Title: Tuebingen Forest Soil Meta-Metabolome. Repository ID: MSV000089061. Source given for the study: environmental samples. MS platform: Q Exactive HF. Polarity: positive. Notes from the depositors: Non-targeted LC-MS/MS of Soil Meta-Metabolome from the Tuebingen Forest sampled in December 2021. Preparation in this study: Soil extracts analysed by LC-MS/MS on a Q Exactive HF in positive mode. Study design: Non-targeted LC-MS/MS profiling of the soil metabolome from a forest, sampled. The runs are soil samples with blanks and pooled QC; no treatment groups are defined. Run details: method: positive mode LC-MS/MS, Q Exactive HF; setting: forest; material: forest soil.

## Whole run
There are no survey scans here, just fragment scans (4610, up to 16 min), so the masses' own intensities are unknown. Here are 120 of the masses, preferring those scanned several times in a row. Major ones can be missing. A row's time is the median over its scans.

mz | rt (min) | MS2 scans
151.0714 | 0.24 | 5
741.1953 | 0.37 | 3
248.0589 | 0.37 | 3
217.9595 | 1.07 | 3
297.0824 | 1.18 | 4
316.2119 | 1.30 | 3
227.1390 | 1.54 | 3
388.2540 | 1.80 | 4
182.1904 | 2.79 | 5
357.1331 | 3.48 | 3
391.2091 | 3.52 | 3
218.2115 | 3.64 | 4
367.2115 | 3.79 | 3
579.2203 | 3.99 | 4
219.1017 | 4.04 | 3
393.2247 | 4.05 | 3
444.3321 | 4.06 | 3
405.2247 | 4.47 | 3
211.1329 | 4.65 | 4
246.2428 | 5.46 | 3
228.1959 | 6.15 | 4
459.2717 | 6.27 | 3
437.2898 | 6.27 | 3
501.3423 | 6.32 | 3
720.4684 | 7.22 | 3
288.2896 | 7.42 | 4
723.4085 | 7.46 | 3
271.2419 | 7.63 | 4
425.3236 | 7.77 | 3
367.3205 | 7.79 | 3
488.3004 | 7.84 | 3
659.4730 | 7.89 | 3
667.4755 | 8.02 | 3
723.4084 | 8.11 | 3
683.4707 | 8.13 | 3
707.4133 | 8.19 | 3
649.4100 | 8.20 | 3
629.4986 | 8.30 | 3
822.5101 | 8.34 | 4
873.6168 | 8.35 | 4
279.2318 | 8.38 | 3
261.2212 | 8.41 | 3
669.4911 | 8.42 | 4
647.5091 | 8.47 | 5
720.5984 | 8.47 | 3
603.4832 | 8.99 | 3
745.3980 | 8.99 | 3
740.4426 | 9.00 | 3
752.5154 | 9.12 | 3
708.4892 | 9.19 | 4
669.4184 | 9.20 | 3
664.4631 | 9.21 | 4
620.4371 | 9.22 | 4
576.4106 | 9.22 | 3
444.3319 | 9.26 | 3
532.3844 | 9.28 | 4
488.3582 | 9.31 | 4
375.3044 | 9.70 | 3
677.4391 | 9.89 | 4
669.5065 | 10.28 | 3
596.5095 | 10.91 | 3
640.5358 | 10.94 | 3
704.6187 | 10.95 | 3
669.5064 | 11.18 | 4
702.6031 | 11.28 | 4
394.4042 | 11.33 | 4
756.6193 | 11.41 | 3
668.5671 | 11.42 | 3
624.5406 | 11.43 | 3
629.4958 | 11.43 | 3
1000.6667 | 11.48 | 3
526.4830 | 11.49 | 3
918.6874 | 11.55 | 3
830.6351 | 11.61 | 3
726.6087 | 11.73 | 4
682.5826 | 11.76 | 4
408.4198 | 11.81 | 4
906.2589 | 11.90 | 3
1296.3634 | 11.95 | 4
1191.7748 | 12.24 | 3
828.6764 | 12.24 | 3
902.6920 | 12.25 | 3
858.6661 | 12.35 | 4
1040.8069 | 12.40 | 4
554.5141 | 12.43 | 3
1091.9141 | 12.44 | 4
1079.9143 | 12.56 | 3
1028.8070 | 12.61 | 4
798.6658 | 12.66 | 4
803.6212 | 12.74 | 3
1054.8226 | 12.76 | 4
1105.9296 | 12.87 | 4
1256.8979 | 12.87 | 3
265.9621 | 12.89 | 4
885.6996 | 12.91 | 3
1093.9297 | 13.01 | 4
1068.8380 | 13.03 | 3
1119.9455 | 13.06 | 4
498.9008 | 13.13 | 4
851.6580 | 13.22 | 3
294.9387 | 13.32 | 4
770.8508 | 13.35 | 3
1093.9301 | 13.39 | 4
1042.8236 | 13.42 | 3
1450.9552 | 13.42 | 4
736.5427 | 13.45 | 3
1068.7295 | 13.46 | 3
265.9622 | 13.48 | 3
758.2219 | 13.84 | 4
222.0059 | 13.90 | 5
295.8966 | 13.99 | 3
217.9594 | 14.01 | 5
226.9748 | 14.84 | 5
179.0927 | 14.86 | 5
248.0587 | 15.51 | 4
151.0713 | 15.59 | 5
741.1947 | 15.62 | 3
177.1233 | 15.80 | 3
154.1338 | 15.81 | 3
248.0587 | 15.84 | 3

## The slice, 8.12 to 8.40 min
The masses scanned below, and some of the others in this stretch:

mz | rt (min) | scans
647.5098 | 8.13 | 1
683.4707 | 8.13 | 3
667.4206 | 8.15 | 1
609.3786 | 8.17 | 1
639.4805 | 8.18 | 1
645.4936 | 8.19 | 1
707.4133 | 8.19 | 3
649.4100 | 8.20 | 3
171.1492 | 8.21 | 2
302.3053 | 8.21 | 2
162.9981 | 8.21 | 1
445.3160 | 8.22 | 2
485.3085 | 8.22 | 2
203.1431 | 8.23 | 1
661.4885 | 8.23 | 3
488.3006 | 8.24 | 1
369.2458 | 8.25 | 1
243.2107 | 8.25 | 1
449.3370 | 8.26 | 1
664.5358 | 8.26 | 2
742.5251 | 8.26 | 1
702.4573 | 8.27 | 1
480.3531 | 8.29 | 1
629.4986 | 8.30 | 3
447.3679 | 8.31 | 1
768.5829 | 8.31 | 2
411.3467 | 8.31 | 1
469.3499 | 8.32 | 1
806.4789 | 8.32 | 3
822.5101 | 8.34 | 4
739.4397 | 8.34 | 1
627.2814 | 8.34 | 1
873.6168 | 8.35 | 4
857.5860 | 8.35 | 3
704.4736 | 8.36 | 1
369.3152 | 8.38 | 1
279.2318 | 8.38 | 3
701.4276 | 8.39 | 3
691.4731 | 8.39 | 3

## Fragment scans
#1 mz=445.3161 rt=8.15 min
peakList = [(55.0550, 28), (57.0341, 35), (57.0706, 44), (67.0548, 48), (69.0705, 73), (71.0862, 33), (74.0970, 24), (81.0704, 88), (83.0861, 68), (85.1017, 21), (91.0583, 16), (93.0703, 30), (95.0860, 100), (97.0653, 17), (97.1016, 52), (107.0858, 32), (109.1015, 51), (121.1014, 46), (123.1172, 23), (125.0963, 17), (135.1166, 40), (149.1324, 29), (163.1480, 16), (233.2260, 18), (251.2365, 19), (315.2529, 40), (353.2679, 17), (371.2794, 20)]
Tentative composition C24H45O7+.

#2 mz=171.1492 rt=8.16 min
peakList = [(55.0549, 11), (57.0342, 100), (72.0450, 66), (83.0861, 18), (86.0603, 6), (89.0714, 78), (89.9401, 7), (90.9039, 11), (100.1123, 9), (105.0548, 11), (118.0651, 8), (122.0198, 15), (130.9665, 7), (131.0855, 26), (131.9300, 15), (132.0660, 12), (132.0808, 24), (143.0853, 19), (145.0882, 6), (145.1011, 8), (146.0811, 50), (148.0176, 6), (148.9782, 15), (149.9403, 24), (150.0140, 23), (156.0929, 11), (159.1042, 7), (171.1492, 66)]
C9H19N2O+; most likely C9H18N2O as [M+H]+. No structure assigned.

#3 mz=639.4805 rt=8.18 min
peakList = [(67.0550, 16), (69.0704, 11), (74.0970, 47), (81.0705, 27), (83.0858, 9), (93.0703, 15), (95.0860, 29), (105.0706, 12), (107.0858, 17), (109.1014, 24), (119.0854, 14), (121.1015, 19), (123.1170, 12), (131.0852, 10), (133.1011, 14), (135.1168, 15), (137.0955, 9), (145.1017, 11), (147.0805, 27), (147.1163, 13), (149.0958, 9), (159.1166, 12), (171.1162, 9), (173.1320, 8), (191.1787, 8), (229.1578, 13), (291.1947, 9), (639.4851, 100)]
Low-mass fragments fit 119.0854 C9H11+, 109.1014 C8H13+, 107.0858 C8H11+, 95.0860 C7H11+, 93.0703 C7H9+.

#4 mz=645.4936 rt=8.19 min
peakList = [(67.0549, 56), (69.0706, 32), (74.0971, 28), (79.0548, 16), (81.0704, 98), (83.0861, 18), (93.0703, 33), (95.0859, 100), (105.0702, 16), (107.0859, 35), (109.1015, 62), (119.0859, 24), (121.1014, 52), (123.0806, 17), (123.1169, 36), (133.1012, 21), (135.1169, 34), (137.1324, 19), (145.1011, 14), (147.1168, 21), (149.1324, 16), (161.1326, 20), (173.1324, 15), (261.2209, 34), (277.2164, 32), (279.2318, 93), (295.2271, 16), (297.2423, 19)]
Low-mass fragments fit 109.1015 C8H13+, 107.0859 C8H11+, 95.0859 C7H11+, 93.0703 C7H9+, 81.0704 C6H9+.

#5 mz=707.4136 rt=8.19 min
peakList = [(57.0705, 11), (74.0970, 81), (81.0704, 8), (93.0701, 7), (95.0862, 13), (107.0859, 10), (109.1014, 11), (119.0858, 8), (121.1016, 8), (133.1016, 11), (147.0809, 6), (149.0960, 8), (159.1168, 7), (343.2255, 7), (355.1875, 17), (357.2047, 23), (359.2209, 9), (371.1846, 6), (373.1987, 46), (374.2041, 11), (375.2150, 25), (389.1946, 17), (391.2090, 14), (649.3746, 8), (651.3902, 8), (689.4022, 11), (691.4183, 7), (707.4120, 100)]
Fragments: 391.2090 C20H32NaO6+, 389.1946 C20H30NaO6+, 375.2150 C20H32NaO5+, 373.1987 C20H30NaO5+, 357.2047 C20H30NaO4+, 355.1875 C20H28NaO4+. C40H60NaO9+; most likely C40H60O9 as [M+Na]+. No structure assigned.

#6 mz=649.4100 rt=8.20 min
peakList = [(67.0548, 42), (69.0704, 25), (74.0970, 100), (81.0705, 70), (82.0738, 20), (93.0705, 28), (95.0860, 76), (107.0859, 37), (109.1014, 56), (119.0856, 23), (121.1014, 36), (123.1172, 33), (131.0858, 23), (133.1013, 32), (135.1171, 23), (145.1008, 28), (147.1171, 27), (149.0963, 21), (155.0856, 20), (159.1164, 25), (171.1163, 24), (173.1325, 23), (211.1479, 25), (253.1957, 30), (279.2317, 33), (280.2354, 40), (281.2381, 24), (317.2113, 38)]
Low-mass fragments fit 173.1325 C13H17+, 109.1014 C8H13+, 107.0859 C8H11+, 95.0860 C7H11+, 69.0704 C5H9+.

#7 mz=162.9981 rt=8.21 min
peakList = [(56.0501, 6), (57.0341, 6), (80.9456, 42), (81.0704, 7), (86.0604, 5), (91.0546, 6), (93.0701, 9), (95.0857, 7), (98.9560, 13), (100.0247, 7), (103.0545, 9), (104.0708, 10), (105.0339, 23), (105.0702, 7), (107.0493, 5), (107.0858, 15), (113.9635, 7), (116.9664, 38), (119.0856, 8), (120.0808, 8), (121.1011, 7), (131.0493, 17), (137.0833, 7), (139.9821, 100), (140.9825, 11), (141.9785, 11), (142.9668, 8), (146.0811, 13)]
Reads as inorganic or metal-containing ion. A better scan would help confirm this.

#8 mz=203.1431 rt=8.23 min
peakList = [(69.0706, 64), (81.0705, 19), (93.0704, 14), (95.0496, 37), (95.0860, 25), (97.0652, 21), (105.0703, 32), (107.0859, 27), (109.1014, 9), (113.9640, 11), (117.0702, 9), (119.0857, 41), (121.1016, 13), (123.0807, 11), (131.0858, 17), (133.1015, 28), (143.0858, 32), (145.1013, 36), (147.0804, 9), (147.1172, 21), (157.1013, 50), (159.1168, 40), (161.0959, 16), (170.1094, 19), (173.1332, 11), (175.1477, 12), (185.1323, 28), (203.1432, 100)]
Fragments: 157.1013 C12H13+, 119.0857 C9H11+, 69.0706 C5H9+. The ion is C14H19O+.

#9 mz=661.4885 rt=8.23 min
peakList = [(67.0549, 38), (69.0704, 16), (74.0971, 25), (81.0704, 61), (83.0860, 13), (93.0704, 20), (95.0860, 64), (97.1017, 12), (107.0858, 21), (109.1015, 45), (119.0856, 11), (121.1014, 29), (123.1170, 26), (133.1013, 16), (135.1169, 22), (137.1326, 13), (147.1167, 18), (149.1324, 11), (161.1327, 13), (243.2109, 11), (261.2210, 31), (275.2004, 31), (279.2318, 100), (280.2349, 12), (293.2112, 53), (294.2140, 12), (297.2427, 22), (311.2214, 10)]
Low-mass fragments fit 109.1015 C8H13+, 107.0858 C8H11+, 95.0860 C7H11+, 93.0704 C7H9+, 81.0704 C6H9+.

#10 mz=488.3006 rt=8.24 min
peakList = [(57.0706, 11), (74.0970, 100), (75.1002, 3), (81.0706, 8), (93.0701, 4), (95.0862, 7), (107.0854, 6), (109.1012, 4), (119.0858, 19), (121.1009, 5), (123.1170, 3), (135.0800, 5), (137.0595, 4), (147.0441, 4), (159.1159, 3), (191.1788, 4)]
Tentative composition C28H42NO6+. A better scan would help confirm this.

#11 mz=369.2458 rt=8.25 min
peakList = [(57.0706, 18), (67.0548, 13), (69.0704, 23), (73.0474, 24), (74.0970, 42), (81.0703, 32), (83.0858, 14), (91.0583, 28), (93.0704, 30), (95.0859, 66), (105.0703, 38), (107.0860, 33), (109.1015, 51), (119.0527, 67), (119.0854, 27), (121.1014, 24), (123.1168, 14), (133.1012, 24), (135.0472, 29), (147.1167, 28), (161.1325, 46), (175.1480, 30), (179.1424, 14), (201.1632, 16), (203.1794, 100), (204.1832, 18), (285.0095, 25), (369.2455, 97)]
Tentative composition C21H37O3S+.

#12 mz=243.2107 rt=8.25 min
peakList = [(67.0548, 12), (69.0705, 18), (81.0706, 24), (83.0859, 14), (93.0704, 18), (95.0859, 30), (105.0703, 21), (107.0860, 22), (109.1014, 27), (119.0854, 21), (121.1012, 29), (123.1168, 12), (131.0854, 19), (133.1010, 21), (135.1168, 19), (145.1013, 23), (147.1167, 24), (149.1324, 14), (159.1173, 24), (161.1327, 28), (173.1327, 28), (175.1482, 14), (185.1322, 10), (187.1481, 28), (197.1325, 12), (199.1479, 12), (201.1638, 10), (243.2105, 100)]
Precursor loses C3H6 to 201.1638, C4H8 to 187.1481, C5H8 to 175.1482. Low-mass fragments fit 173.1327 C13H17+, 161.1327 C12H17+, 109.1014 C8H13+, 107.0860 C8H11+, 95.0859 C7H11+.

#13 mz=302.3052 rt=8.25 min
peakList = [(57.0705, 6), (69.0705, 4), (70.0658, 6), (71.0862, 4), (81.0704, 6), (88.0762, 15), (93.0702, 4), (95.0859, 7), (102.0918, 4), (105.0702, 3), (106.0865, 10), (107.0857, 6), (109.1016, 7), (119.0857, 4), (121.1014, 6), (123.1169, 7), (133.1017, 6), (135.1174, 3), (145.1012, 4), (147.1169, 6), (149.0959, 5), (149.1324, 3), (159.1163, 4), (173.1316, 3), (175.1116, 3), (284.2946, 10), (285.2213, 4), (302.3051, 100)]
The ion is C18H40NO2+.

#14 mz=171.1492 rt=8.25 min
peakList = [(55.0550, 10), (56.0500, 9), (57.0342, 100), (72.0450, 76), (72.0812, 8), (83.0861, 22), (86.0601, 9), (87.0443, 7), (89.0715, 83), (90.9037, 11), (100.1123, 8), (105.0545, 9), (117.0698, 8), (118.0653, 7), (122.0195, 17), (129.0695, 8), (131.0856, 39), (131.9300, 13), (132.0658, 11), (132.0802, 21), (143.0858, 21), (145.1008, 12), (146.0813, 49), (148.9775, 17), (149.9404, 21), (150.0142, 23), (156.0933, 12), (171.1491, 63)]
C9H19N2O+; most likely C9H18N2O as [M+H]+. No structure assigned.

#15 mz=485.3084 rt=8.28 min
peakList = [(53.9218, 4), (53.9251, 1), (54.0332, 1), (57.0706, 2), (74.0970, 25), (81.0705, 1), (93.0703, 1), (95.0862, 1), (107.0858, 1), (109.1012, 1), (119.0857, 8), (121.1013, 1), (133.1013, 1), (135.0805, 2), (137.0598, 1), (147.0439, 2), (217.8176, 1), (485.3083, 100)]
Low-mass fragments fit 135.0805 C9H11O+, 119.0857 C9H11+, 109.1012 C8H13+, 107.0858 C8H11+.

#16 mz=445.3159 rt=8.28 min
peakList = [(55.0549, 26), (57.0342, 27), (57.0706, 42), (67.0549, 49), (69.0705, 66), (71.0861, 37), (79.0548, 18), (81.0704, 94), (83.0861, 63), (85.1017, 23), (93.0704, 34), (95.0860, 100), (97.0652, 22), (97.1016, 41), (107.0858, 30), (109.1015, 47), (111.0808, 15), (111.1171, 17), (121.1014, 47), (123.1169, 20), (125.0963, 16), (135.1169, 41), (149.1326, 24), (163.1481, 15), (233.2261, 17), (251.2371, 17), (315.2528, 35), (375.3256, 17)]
Tentative composition C24H45O7+.

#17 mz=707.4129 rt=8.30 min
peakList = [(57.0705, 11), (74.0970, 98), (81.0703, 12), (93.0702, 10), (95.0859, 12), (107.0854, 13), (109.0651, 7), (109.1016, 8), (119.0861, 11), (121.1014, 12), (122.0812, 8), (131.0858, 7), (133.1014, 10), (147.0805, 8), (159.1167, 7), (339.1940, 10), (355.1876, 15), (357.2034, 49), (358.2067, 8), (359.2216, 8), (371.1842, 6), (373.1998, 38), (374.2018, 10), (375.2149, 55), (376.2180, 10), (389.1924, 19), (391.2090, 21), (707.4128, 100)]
Fragments: 391.2090 C20H32NaO6+, 375.2149 C20H32NaO5+, 373.1998 C20H30NaO5+, 357.2034 C20H30NaO4+, 355.1876 C20H28NaO4+, 107.0854 C8H11+. C40H60NaO9+; most likely C40H60O9 as [M+Na]+. No structure assigned.

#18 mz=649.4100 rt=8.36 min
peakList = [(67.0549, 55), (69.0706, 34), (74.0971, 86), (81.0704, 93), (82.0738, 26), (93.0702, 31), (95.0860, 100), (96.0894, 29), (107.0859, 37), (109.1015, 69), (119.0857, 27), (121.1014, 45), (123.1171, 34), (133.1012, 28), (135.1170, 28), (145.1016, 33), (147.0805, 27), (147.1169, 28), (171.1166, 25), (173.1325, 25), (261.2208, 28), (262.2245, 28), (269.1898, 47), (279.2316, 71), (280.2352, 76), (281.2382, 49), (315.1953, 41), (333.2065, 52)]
Low-mass fragments fit 109.1015 C8H13+, 107.0859 C8H11+, 95.0860 C7H11+, 93.0702 C7H9+, 81.0704 C6H9+.

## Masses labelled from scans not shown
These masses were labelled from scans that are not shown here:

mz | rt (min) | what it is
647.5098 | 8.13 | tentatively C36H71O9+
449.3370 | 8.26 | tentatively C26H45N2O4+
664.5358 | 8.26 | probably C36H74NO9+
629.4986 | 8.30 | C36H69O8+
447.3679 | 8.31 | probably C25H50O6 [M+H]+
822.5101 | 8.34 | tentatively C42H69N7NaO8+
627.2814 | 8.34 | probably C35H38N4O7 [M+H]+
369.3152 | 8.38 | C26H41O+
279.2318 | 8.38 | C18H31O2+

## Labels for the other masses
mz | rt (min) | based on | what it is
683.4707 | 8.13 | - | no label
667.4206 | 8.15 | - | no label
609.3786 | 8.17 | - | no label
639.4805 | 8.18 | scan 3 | no label
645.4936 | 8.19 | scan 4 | no label
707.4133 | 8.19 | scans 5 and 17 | probably C40H60O9 [M+Na]+
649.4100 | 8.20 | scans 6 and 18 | no label
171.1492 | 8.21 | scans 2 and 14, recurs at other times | probably C9H18N2O [M+H]+ (perhaps background, or a peak's tail)
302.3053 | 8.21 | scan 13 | C18H40NO2+
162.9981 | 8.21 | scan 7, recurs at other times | probably an inorganic or metal-containing ion (perhaps background, or a peak's tail)
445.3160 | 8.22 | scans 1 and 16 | tentatively C24H45O7+
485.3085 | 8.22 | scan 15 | no label
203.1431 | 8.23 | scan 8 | C14H19O+
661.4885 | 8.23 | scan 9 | no label
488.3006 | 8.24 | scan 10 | tentatively C28H42NO6+
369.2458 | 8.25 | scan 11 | tentatively C21H37O3S+
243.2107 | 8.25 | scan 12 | no label
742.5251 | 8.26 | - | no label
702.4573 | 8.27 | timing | probably [M+NH4]+ of the molecule that gives 707.4133 (C40H60O9)
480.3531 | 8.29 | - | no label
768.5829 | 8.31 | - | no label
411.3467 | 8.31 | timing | probably [M+H-2H2O]+ of the molecule that gives 447.3679 (C25H50O6)
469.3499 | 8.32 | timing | probably [M+Na]+ of the molecule that gives 447.3679 (C25H50O6)
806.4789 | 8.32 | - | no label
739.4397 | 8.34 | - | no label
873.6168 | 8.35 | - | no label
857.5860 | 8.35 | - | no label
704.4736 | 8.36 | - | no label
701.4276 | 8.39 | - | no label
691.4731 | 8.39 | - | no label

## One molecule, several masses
- At 8.19 min, 2 masses probably come from one molecule, C40H60O9: 707.4133 [M+Na]+ and 702.4573 [M+NH4]+.
- At 8.31 min, 3 masses probably come from one molecule, C25H50O6: 447.3679 [M+H]+, 469.3499 [M+Na]+ and 411.3467 [M+H-2H2O]+.